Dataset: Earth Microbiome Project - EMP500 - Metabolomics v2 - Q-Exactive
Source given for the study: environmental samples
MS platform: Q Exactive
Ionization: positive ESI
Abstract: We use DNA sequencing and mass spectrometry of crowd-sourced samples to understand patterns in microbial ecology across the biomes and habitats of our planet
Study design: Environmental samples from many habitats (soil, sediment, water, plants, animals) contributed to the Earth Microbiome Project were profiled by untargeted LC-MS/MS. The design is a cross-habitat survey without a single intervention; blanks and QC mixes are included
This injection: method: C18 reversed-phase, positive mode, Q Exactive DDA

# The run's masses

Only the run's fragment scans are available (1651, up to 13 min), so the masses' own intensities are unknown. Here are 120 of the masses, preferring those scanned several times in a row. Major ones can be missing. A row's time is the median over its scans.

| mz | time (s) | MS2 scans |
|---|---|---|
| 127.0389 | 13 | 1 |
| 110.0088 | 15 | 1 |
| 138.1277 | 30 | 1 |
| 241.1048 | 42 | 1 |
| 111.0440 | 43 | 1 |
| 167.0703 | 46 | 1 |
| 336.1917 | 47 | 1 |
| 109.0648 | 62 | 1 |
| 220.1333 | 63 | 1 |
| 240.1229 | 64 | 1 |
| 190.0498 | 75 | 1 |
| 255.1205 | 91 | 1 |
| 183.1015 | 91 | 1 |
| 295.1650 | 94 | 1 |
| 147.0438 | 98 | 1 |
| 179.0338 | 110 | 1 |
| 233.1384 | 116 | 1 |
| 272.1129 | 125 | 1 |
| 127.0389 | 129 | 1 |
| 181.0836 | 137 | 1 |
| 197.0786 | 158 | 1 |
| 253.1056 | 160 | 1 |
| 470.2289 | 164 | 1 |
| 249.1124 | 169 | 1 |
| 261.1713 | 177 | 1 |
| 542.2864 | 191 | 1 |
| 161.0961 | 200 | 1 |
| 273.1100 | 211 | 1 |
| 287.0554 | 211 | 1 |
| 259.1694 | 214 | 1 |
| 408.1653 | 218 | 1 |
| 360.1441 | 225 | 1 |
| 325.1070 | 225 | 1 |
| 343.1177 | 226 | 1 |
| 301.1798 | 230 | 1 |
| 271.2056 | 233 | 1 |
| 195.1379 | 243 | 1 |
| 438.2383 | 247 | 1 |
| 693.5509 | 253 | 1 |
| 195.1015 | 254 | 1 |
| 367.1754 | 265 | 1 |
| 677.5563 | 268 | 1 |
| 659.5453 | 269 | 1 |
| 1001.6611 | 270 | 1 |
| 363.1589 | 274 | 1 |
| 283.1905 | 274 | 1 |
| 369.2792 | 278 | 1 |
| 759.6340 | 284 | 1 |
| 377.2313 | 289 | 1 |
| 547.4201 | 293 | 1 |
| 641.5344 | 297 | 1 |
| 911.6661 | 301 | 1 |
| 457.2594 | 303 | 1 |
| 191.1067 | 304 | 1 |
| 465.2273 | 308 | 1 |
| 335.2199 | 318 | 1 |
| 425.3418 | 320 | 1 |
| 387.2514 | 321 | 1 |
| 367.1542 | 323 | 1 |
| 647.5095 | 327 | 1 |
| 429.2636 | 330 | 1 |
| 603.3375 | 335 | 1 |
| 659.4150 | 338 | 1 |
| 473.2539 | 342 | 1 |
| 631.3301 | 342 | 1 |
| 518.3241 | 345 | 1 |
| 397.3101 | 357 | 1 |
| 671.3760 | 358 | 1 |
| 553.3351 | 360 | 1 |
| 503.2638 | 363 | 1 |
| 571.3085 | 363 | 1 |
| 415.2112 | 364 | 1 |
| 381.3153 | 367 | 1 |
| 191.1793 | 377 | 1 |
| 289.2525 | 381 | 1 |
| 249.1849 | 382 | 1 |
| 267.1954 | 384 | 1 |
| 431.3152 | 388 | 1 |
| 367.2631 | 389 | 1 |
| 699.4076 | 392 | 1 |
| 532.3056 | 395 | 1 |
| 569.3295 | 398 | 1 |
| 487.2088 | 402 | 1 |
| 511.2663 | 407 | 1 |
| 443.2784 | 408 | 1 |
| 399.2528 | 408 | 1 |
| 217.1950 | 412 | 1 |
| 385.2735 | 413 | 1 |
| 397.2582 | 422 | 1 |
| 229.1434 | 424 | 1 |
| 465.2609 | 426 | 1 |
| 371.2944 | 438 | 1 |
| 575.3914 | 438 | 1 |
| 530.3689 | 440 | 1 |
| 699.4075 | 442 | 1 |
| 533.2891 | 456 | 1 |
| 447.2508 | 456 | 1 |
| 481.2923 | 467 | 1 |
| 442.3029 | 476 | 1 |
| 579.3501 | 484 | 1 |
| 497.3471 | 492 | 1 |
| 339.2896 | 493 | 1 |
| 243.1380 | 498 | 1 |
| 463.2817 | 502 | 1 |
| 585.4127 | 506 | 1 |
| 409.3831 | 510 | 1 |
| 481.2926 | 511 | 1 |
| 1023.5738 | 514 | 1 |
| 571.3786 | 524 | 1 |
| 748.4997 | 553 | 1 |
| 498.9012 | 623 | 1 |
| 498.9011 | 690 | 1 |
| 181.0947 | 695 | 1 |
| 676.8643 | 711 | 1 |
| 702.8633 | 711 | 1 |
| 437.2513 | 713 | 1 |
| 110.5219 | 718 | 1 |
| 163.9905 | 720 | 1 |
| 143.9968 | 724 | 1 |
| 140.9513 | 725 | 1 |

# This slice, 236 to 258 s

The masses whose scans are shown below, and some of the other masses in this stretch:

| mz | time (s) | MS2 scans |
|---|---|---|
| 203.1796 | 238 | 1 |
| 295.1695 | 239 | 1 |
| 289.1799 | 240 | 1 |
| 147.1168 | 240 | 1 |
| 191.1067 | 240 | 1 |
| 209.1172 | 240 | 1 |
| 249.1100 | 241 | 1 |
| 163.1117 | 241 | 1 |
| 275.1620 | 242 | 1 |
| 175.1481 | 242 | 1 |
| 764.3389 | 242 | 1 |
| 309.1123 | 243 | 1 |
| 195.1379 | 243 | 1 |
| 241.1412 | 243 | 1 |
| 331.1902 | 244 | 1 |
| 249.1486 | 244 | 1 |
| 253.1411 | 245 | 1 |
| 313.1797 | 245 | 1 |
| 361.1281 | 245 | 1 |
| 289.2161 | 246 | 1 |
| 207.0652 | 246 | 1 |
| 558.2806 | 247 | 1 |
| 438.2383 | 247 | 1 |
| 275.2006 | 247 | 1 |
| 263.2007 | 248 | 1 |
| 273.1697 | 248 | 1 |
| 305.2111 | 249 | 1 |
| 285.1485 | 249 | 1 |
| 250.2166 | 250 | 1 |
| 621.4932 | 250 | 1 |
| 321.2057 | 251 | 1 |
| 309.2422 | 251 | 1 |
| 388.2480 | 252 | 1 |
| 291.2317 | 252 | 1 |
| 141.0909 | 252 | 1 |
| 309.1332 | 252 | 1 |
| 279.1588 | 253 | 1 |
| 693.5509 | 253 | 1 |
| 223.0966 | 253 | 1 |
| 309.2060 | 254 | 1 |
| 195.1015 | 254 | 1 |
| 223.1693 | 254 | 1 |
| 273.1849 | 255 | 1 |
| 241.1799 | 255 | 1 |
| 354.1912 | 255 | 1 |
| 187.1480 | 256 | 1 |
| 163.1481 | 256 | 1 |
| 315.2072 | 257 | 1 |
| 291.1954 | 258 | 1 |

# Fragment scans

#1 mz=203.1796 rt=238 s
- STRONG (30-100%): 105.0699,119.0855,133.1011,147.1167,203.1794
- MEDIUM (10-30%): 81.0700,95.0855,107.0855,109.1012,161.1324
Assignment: Composition C15H23+; not identified further. Confidence 1.00.
Annotated peaks:
- 81.0700 C6H9+
- 95.0855 C7H11+
- 105.0699 C8H9+ (loss of C7H14)
- 107.0855 C8H11+ (loss of C7H12)
- 109.1012 C8H13+ (loss of C7H10)
- 119.0855 C9H11+ (loss of C6H12)
- 147.1167 C11H15+ (loss of C4H8)
- 161.1324 C12H17+ (loss of C3H6)
- 203.1794 C15H23+ precursor

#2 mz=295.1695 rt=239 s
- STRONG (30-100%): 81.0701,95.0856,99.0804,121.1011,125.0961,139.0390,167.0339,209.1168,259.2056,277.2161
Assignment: Composition C20H23O2+; not identified further. A better scan would help confirm this. Confidence 0.97.
Annotated peaks:
- 81.0701 C6H9+
- 95.0856 C7H11+
- 99.0804 C6H11O+
- 125.0961 C8H13O+

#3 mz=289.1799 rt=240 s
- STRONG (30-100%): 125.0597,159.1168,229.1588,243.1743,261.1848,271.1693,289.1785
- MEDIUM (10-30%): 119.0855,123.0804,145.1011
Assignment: Composition C18H25O3+; not identified further. Confidence 0.99.
Annotated peaks:
- 119.0855 C9H11+
- 123.0804 C8H11O+
- 125.0597 C7H9O2+
- 229.1588 C16H21O+ (loss of C2H4O2)
- 243.1743 C17H23O+ (loss of CH2O2)
- 261.1848 C17H25O2+ (loss of CO)
- 271.1693 C18H23O2+ (loss of H2O)
- 289.1785 C18H25O3+ precursor

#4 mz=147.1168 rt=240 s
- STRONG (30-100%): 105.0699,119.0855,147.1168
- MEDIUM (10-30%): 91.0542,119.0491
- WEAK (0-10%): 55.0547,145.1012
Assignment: Composition C11H15+; not identified further. Confidence 1.00.
Annotated peaks:
- 55.0547 C4H7+ (loss of C7H8)
- 91.0542 C7H7+ (loss of C4H8)
- 105.0699 C8H9+ (loss of C3H6)
- 119.0855 C9H11+ (loss of C2H4)
- 147.1168 C11H15+ precursor

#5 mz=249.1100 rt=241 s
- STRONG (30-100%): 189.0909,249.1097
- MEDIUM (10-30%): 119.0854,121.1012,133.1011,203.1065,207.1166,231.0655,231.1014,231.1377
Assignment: Composition C12H18NaO4+; not identified further. This ion alone may not settle the call. Confidence 0.98.
Annotated peaks:
- 119.0854 C9H11+
- 189.0909 C12H13O2+
- 249.1097 C12H18NaO4+ precursor

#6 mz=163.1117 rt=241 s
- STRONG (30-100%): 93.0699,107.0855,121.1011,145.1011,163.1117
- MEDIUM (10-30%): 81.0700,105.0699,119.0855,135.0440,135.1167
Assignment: Composition C11H15O+; not identified further. Confidence 1.00.
Annotated peaks:
- 81.0700 C6H9+ (loss of C5H6O)
- 93.0699 C7H9+ (loss of C4H6O)
- 105.0699 C8H9+ (loss of C3H6O)
- 107.0855 C8H11+ (loss of C3H4O)
- 119.0855 C9H11+ (loss of C2H4O)
- 163.1117 C11H15O+ precursor

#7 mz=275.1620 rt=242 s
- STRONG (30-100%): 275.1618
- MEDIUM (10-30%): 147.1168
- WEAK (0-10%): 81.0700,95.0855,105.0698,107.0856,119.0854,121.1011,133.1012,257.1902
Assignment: Best ion formula, uncertain: C15H24NaO3+. Confidence 0.78.
Annotated peaks:
- 81.0700 C6H9+
- 95.0855 C7H11+
- 105.0698 C8H9+
- 107.0856 C8H11+
- 119.0854 C9H11+
- 147.1168 C11H15+
- 275.1618 C15H24NaO3+ precursor

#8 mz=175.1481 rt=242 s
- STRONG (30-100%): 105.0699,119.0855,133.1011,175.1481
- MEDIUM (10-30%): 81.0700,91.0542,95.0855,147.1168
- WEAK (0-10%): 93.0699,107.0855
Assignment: Composition C13H19+; not identified further. Confidence 1.00.
Annotated peaks:
- 81.0700 C6H9+ (loss of C7H10)
- 91.0542 C7H7+ (loss of C6H12)
- 93.0699 C7H9+ (loss of C6H10)
- 95.0855 C7H11+ (loss of C6H8)
- 105.0699 C8H9+ (loss of C5H10)
- 107.0855 C8H11+ (loss of C5H8)
- 119.0855 C9H11+ (loss of C4H8)
- 147.1168 C11H15+ (loss of C2H4)
- 175.1481 C13H19+ precursor
Possible structures for C13H20O [M+H-H2O]+ (probability):
- 0.12 2,5,5-trimethyl-1,3,6,7-tetrahydronaphthalen-2-ol, CC1(O)CC=C2C(=CCCC2(C)C)C1
- 0.03 CC1=CC2=CC(O)CC(C)(C)C2CC1 (in silico)
- 0.85 none of these

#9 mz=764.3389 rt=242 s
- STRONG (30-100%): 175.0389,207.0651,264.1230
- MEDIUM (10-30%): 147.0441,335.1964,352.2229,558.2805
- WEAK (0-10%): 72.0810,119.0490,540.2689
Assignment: Likely formula C40H49N3O12 ([M+H]+, ion C40H50N3O12+). Confidence 0.95. Likely class: Cinnamic acids and derivatives.
Annotated peaks:
- 72.0810 C4H10N+
- 119.0490 C8H7O+
- 147.0441 C9H7O2+
- 175.0389 C10H7O3+
- 207.0651 C11H11O4+
- 264.1230 C14H18NO4+
- 335.1964 C18H27N2O4+
- 352.2229 C18H30N3O4+
- 540.2689 C29H38N3O7+
- 558.2805 C29H40N3O8+
Possible structures for C40H49N3O12 [M+H]+ (probability):
- 0.19 COc1cc(C=CC(=O)NCCCCN(CCCNC(=O)C=Cc2cc(OC)c(O)c(OC)c2)C(=O)C=Cc2cc(OC)c(O)c(OC)c2)cc(OC)c1O (in silico)
- 0.81 none of these

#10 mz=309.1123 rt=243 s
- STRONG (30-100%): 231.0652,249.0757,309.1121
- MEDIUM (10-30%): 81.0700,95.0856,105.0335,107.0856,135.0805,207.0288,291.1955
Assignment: Best ion formula, uncertain: C19H17O4+. Confidence 0.82.
Annotated peaks:
- 81.0700 C6H9+
- 95.0856 C7H11+
- 105.0335 C7H5O+
- 107.0856 C8H11+
- 135.0805 C9H11O+
- 231.0652 C13H11O4+ (loss of C6H6)
- 309.1121 C19H17O4+ precursor

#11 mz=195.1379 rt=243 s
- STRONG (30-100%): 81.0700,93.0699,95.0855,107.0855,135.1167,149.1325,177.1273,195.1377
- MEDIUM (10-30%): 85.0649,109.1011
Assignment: Composition C12H19O2+; not identified further. Confidence 1.00.
Annotated peaks:
- 81.0700 C6H9+
- 85.0649 C5H9O+
- 93.0699 C7H9+
- 95.0855 C7H11+
- 107.0855 C8H11+ (loss of C4H8O2)
- 109.1011 C8H13+ (loss of C4H6O2)
- 149.1325 C11H17+ (loss of CH2O2)
- 177.1273 C12H17O+ (loss of H2O)
- 195.1377 C12H19O2+ precursor

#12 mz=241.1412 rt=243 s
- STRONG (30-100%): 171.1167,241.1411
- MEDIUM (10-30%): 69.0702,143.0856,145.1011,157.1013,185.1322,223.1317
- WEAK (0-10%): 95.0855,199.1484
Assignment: Neutral losses: H2O to 223.1317. Small ions: 69.0702 C5H9+. Formula: undetermined. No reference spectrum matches.

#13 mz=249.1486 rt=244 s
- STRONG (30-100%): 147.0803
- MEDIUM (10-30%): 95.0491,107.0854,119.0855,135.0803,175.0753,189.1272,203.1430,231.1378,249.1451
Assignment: Composition C15H21O3+; not identified further. May be an in-source fragment. Confidence 1.00.
Annotated peaks:
- 95.0491 C6H7O+
- 107.0854 C8H11+
- 119.0855 C9H11+
- 135.0803 C9H11O+
- 147.0803 C10H11O+
- 175.0753 C11H11O2+ (loss of C4H10O)
- 189.1272 C13H17O+ (loss of C2H4O2)
- 203.1430 C14H19O+ (loss of CH2O2)
- 231.1378 C15H19O2+ (loss of H2O)

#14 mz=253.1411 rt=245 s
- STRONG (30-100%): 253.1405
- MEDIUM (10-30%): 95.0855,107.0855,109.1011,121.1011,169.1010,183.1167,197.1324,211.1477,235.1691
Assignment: Best ion formula, uncertain: C12H22NaO4+. This spectrum alone may not be enough to confirm it. Confidence 0.79.
Annotated peaks:
- 95.0855 C7H11+
- 107.0855 C8H11+
- 109.1011 C8H13+
- 253.1405 C12H22NaO4+ precursor

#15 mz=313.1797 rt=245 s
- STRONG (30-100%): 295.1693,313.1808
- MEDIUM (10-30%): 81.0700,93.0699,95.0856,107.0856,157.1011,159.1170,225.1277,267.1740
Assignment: Composition C20H25O3+; not identified further. Confidence 1.00.
Annotated peaks:
- 81.0700 C6H9+
- 93.0699 C7H9+
- 95.0856 C7H11+
- 107.0856 C8H11+
- 157.1011 C12H13+
- 225.1277 C16H17O+ (loss of C4H8O2)
- 267.1740 C19H23O+ (loss of CH2O2)
- 295.1693 C20H23O2+ (loss of H2O)
- 313.1808 C20H25O3+ precursor

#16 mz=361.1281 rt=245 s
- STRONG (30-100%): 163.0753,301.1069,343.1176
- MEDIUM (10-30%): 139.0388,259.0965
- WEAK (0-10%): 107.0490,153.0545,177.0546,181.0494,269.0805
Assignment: Likely formula C19H20O7 ([M+H]+, ion C19H21O7+). Confidence 0.85.
Annotated peaks:
- 107.0490 C7H7O+
- 139.0388 C7H7O3+
- 153.0545 C8H9O3+
- 163.0753 C10H11O2+
- 177.0546 C10H9O3+
- 181.0494 C9H9O4+
- 259.0965 C15H15O4+
- 269.0805 C16H13O4+ (loss of C3H8O3)
- 301.1069 C17H17O5+ (loss of C2H4O2)
- 343.1176 C19H19O6+ (loss of H2O)

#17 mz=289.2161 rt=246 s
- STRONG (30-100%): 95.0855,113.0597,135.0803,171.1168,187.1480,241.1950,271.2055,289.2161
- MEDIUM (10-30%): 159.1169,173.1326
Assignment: Composition C19H29O2+; not identified further. Confidence 1.00.
Annotated peaks:
- 95.0855 C7H11+
- 113.0597 C6H9O2+
- 135.0803 C9H11O+
- 171.1168 C13H15+
- 173.1326 C13H17+
- 187.1480 C14H19+
- 241.1950 C18H25+ (loss of CH4O2)
- 271.2055 C19H27O+ (loss of H2O)
- 289.2161 C19H29O2+ precursor

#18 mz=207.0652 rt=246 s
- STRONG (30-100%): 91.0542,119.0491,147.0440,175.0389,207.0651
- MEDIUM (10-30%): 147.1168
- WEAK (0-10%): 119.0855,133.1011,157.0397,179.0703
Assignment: Composition C11H11O4+; not identified further. Confidence 1.00. Likely class: Cinnamic acids and derivatives.
Annotated peaks:
- 91.0542 C7H7+
- 119.0491 C8H7O+ (loss of C3H4O3)
- 119.0855 C9H11+ (loss of C2O4)
- 147.0440 C9H7O2+ (loss of C2H4O2)
- 175.0389 C10H7O3+ (loss of CH4O)
- 179.0703 C10H11O3+ (loss of CO)
- 207.0651 C11H11O4+ precursor

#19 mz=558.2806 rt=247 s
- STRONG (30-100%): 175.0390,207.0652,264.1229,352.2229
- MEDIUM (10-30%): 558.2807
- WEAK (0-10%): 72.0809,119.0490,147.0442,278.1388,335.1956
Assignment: Tentatively N(1),N(8)-bis(sinapoyl)-spermidine, COc1cc(C=CC(=O)NCCCCNCCCNC(=O)C=Cc2cc(OC)c(O)c(OC)c2)cc(OC)c1O or a related isomer (C29H39N3O8, [M+H]+). Confidence 0.51.
Annotated peaks:
- 72.0809 C4H10N+
- 119.0490 C8H7O+
- 147.0442 C9H7O2+
- 175.0390 C10H7O3+
- 207.0652 C11H11O4+
- 264.1229 C14H18NO4+
- 278.1388 C15H20NO4+
- 335.1956 C18H27N2O4+
- 352.2229 C18H30N3O4+
- 558.2807 C29H40N3O8+ precursor
Possible structures for C29H39N3O8 [M+H]+ (probability):
- 0.33 N(1),N(8)-bis(sinapoyl)-spermidine, COc1cc(C=CC(=O)NCCCCNCCCNC(=O)C=Cc2cc(OC)c(O)c(OC)c2)cc(OC)c1O
- 0.11 COc1cc(C=CC(=O)NCCCCN(CCCN)C(=O)C=Cc2cc(OC)c(O)c(OC)c2)cc(OC)c1O
- 0.09 COc1cc(C=CC(=O)NCCCN(CCCCN)C(=O)C=Cc2cc(OC)c(O)c(OC)c2)cc(OC)c1O
- 0.47 none of these

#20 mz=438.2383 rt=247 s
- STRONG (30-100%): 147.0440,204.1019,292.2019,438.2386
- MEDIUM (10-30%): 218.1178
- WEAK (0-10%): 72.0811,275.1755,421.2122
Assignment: Formula C25H31N3O4, ion [M+H]+. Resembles Dicoumaroyl Spermidine (O=C(C=Cc1ccc(O)cc1)NCCCCNCCCNC(=O)C=Cc1ccc(O)cc1) but not peak for peak; possibly an isomer. Class: Benzenoids / Benzene and substituted derivatives.
Annotated peaks:
- 72.0811 C4H10N+
- 147.0440 C9H7O2+
- 204.1019 C12H14NO2+
- 275.1755 C16H23N2O2+
- 292.2019 C16H26N3O2+
- 421.2122 C25H29N2O4+ (loss of NH3)
- 438.2386 C25H32N3O4+ precursor

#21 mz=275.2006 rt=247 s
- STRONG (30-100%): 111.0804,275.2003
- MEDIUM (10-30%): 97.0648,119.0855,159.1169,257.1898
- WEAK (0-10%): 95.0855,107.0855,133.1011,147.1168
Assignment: Composition C18H27O2+; not identified further. Confidence 1.00.
Annotated peaks:
- 95.0855 C7H11+
- 97.0648 C6H9O+
- 107.0855 C8H11+
- 111.0804 C7H11O+
- 119.0855 C9H11+
- 147.1168 C11H15+
- 257.1898 C18H25O+ (loss of H2O)
- 275.2003 C18H27O2+ precursor

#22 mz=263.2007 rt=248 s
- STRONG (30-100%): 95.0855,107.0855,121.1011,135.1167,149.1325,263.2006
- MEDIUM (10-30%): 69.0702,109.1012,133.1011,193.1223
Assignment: Composition C17H27O2+; not identified further. Confidence 1.00.
Annotated peaks:
- 69.0702 C5H9+
- 95.0855 C7H11+
- 107.0855 C8H11+
- 109.1012 C8H13+
- 149.1325 C11H17+
- 193.1223 C12H17O2+ (loss of C5H10)
- 263.2006 C17H27O2+ precursor

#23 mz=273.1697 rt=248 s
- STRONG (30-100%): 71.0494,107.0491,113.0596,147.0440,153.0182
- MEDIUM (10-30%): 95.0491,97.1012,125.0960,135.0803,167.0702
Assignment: Best ion formula, uncertain: C14H25O5+. Confidence 0.76.
Annotated peaks:
- 71.0494 C4H7O+
- 95.0491 C6H7O+
- 97.1012 C7H13+
- 107.0491 C7H7O+
- 113.0596 C6H9O2+
- 125.0960 C8H13O+
- 135.0803 C9H11O+
- 147.0440 C9H7O2+

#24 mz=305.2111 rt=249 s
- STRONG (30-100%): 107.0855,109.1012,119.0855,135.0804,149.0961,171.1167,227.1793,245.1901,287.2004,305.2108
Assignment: Composition C19H29O3+; not identified further. Confidence 0.99.
Annotated peaks:
- 107.0855 C8H11+
- 109.1012 C8H13+
- 119.0855 C9H11+
- 135.0804 C9H11O+
- 149.0961 C10H13O+
- 171.1167 C13H15+
- 227.1793 C17H23+ (loss of C2H6O3)
- 245.1901 C17H25O+ (loss of C2H4O2)
- 287.2004 C19H27O2+ (loss of H2O)
- 305.2108 C19H29O3+ precursor

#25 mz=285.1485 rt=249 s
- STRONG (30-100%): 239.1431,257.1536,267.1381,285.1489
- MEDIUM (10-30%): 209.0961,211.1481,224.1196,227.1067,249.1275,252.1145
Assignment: Composition C18H21O3+; not identified further. Confidence 1.00.
Annotated peaks:
- 209.0961 C15H13O+ (loss of C3H8O2)
- 211.1481 C16H19+ (loss of C2H2O3)
- 224.1196 C16H16O+•
- 227.1067 C15H15O2+ (loss of C3H6O)
- 239.1431 C17H19O+ (loss of CH2O2)
- 249.1275 C18H17O+ (loss of 2 H2O)
- 252.1145 C17H16O2+•
- 257.1536 C17H21O2+ (loss of CO)
- 267.1381 C18H19O2+ (loss of H2O)
- 285.1489 C18H21O3+ precursor

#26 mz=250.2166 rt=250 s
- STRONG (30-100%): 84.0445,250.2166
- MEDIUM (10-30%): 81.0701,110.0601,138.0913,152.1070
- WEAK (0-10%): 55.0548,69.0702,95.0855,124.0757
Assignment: Composition C16H28NO+; not identified further. Confidence 0.91.
Annotated peaks:
- 55.0548 C4H7+
- 69.0702 C5H9+
- 81.0701 C6H9+
- 84.0445 C4H6NO+
- 95.0855 C7H11+
- 110.0601 C6H8NO+
- 124.0757 C7H10NO+
- 138.0913 C8H12NO+
- 152.1070 C9H14NO+ (loss of C7H14)
- 250.2166 C16H28NO+ precursor

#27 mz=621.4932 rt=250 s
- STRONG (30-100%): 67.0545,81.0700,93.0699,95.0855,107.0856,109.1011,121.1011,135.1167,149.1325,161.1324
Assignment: Formula candidates: C34H69O9+, score 0.86. If right, neutral C34H68O9, [M+H]+. Under C34H69O9+: fragment formulas: 161.1324 C12H17+, 149.1325 C11H17+, 109.1011 C8H13+, 107.0856 C8H11+, 95.0855 C7H11+, 93.0699 C7H9+, 81.0700 C6H9+, 67.0545 C5H7+. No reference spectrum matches.

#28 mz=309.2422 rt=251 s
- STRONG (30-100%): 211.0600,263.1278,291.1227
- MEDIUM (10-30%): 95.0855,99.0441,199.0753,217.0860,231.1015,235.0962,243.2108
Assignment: Best ion formula, uncertain: C19H33O3+. Much of the strong signal is not assigned to this ion.

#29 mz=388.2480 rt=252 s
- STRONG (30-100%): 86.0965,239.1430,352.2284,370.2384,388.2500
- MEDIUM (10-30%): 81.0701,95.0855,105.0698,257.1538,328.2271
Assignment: Composition C23H34NO4+; not identified further. Confidence 0.99.
Annotated peaks:
- 81.0701 C6H9+
- 86.0965 C5H12N+
- 95.0855 C7H11+
- 105.0698 C8H9+
- 239.1430 C17H19O+
- 257.1538 C17H21O2+
- 328.2271 C21H30NO2+ (loss of C2H4O2)
- 370.2384 C23H32NO3+ (loss of H2O)
- 388.2500 C23H34NO4+ precursor

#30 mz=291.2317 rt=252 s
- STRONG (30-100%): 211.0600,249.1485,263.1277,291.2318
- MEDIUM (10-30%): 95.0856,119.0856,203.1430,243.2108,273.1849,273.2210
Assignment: Composition C19H31O2+; not identified further.

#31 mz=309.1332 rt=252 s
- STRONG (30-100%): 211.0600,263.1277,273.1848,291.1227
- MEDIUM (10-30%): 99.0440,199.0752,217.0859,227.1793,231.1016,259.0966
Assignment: Best ion formula, uncertain: C16H21O6+. Confidence 0.63.
Annotated peaks:
- 99.0440 C5H7O2+
- 199.0752 C13H11O2+
- 211.0600 C10H11O5+ (loss of C6H10O)
- 217.0859 C13H13O3+ (loss of C3H8O3)
- 231.1016 C14H15O3+ (loss of C2H6O3)
- 259.0966 C15H15O4+
- 263.1277 C15H19O4+ (loss of CH2O2)
- 291.1227 C16H19O5+ (loss of H2O)

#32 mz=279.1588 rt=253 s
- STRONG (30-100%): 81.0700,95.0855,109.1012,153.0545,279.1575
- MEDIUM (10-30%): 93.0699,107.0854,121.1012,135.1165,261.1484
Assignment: Composition C16H23O4+; not identified further. Confidence 0.98.
Annotated peaks:
- 81.0700 C6H9+
- 93.0699 C7H9+
- 95.0855 C7H11+
- 107.0854 C8H11+
- 109.1012 C8H13+
- 153.0545 C8H9O3+
- 261.1484 C16H21O3+ (loss of H2O)
- 279.1575 C16H23O4+ precursor

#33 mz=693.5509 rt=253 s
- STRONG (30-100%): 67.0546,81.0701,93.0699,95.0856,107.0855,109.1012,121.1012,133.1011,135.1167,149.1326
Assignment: Formula candidates: C38H77O10+, score 0.67. If right, neutral C38H76O10, [M+H]+. Under C38H77O10+: peaks explained: 149.1326 C11H17+, 109.1012 C8H13+, 107.0855 C8H11+, 95.0856 C7H11+, 93.0699 C7H9+, 81.0701 C6H9+, 67.0546 C5H7+. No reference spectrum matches.

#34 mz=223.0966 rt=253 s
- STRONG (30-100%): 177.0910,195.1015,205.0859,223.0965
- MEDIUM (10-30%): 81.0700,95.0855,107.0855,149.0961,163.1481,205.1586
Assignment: Likely formula C12H14O4 ([M+H]+, ion C12H15O4+). Confidence 0.84.
Annotated peaks:
- 81.0700 C6H9+
- 95.0855 C7H11+
- 107.0855 C8H11+
- 149.0961 C10H13O+ (loss of C2H2O3)
- 177.0910 C11H13O2+ (loss of CH2O2)
- 195.1015 C11H15O3+ (loss of CO)
- 205.0859 C12H13O3+ (loss of H2O)
- 223.0965 C12H15O4+ precursor

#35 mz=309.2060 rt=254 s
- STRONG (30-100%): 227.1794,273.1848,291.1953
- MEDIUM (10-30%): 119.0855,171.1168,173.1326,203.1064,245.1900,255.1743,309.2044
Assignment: Composition C18H29O4+; not identified further. Confidence 0.99.
Annotated peaks:
- 119.0855 C9H11+
- 173.1326 C13H17+
- 227.1794 C17H23+
- 245.1900 C17H25O+ (loss of CH2O2 + H2O)
- 255.1743 C18H23O+ (loss of 3 H2O)
- 273.1848 C18H25O2+ (loss of 2 H2O)
- 291.1953 C18H27O3+ (loss of H2O)
- 309.2044 C18H29O4+ precursor

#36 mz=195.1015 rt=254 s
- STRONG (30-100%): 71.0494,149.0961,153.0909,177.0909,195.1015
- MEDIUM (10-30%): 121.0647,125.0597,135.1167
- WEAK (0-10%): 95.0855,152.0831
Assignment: Composition C11H15O3+; not identified further. Confidence 1.00.
Annotated peaks:
- 71.0494 C4H7O+
- 95.0855 C7H11+
- 121.0647 C8H9O+ (loss of C3H6O2)
- 125.0597 C7H9O2+ (loss of C4H6O)
- 149.0961 C10H13O+ (loss of CH2O2)
- 152.0831 C9H12O2+•
- 153.0909 C9H13O2+ (loss of C2H2O)
- 177.0909 C11H13O2+ (loss of H2O)
- 195.1015 C11H15O3+ precursor

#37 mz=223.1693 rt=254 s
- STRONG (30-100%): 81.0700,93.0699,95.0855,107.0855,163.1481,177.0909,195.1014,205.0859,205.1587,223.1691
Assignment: Best ion formula, uncertain: C14H23O2+. Confidence 0.80.
Annotated peaks:
- 81.0700 C6H9+
- 93.0699 C7H9+
- 95.0855 C7H11+
- 107.0855 C8H11+
- 163.1481 C12H19+ (loss of C2H4O2)
- 205.1587 C14H21O+ (loss of H2O)
- 223.1691 C14H23O2+ precursor

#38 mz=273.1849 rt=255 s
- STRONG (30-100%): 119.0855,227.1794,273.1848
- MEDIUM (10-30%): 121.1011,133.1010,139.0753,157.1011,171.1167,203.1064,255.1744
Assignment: Composition C18H25O2+; not identified further. Confidence 1.00.
Annotated peaks:
- 119.0855 C9H11+
- 139.0753 C8H11O2+
- 157.1011 C12H13+
- 171.1167 C13H15+
- 203.1064 C13H15O2+ (loss of C5H10)
- 227.1794 C17H23+ (loss of CH2O2)
- 255.1744 C18H23O+ (loss of H2O)
- 273.1848 C18H25O2+ precursor

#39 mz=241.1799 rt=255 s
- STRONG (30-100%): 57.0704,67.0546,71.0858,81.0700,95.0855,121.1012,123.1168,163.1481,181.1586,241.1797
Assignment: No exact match. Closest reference: FA 18:2;O ([M+H]+ 297.2424), shifted by -56.0626 (-C4H8). Formula C14H24O3, [M+H]+. Treat the relationship as a lead only.
Annotated peaks:
- 57.0704 C4H9+
- 67.0546 C5H7+
- 71.0858 C5H11+
- 81.0700 C6H9+
- 95.0855 C7H11+
- 123.1168 C9H15+
- 163.1481 C12H19+ (loss of C2H6O3)
- 241.1797 C14H25O3+ precursor

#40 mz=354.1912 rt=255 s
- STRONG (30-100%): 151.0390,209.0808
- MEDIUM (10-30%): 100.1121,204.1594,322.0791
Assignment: Best ion formula, uncertain: C18H28NO6+. Confidence 0.76.
Annotated peaks:
- 100.1121 C6H14N+
- 151.0390 C8H7O3+
- 204.1594 C10H22NO3+
- 209.0808 C11H13O4+

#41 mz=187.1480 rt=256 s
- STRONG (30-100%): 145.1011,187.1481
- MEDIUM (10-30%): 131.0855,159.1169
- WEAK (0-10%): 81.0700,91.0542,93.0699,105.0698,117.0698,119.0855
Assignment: Composition C14H19+; not identified further. Confidence 1.00.
Annotated peaks:
- 81.0700 C6H9+
- 91.0542 C7H7+ (loss of C7H12)
- 93.0699 C7H9+ (loss of C7H10)
- 105.0698 C8H9+ (loss of C6H10)
- 117.0698 C9H9+ (loss of C5H10)
- 119.0855 C9H11+ (loss of C5H8)
- 131.0855 C10H11+ (loss of C4H8)
- 187.1481 C14H19+ precursor

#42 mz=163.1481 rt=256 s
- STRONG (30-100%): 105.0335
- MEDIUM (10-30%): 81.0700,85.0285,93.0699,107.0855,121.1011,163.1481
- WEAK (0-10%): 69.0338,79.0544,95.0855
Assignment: Best ion formula, uncertain: C12H19+.

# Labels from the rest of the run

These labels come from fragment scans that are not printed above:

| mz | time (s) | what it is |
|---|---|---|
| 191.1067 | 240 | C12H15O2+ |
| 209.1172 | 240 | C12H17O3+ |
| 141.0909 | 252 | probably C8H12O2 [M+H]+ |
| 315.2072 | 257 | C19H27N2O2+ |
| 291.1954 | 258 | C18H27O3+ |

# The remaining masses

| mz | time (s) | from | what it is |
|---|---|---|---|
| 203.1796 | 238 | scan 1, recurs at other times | C15H23+ (perhaps background, or a peak's tail) |
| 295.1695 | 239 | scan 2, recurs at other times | probably C20H23O2+ (perhaps background, or a peak's tail) |
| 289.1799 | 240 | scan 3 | C18H25O3+ |
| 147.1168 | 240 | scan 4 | C11H15+ |
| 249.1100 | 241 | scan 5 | probably C12H18NaO4+ |
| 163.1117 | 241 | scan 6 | C11H15O+ |
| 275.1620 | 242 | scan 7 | tentatively C15H24NaO3+ |
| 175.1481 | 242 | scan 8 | C13H19+ |
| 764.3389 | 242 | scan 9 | probably C40H49N3O12 [M+H]+ |
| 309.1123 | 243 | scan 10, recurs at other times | tentatively C19H17O4+ (perhaps background, or a peak's tail) |
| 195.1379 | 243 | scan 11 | C12H19O2+ |
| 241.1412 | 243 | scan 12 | no label |
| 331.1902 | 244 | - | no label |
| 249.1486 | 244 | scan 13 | C15H21O3+ |
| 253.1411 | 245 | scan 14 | tentatively C12H22NaO4+ |
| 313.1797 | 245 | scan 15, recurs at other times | C20H25O3+ (perhaps background, or a peak's tail) |
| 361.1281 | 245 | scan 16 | probably C19H20O7 [M+H]+ |
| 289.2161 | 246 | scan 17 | C19H29O2+ |
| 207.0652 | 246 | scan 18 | C11H11O4+ |
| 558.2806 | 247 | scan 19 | tentatively N(1),N(8)-bis(sinapoyl)-spermidine or an isomer, C29H39N3O8 [M+H]+ |
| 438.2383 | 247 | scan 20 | tentatively Dicoumaroyl Spermidine or an isomer, C25H31N3O4 [M+H]+ |
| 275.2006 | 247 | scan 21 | C18H27O2+ |
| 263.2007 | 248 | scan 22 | C17H27O2+ |
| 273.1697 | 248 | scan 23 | tentatively C14H25O5+ |
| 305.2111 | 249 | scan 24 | C19H29O3+ |
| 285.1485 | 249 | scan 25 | C18H21O3+ |
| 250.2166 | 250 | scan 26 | C16H28NO+ |
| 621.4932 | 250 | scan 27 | no label |
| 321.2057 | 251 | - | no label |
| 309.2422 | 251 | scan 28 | tentatively C19H33O3+ (the spectrum may be mixed) |
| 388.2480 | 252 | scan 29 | C23H34NO4+ |
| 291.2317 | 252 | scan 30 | probably C19H31O2+ |
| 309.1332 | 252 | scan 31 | tentatively C16H21O6+ |
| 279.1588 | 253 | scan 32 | C16H23O4+ |
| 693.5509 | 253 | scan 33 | no label |
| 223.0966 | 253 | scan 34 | probably C12H14O4 [M+H]+ |
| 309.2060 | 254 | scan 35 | C18H29O4+ |
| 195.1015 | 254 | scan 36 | C11H15O3+ |
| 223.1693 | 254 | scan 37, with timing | probably [M+H-H2O]+ of the molecule that gives 241.1799 (C14H24O3) |
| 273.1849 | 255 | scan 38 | C18H25O2+ |
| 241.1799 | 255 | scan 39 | probably C14H24O3 [M+H]+ |
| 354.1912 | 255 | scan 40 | tentatively C18H28NO6+ |
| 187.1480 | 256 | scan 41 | C14H19+ |
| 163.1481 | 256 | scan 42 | tentatively C12H19+ |

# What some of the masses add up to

- At 255 s, 2 masses probably come from one molecule, C14H24O3: 241.1799 [M+H]+ and 223.1693 [M+H-H2O]+.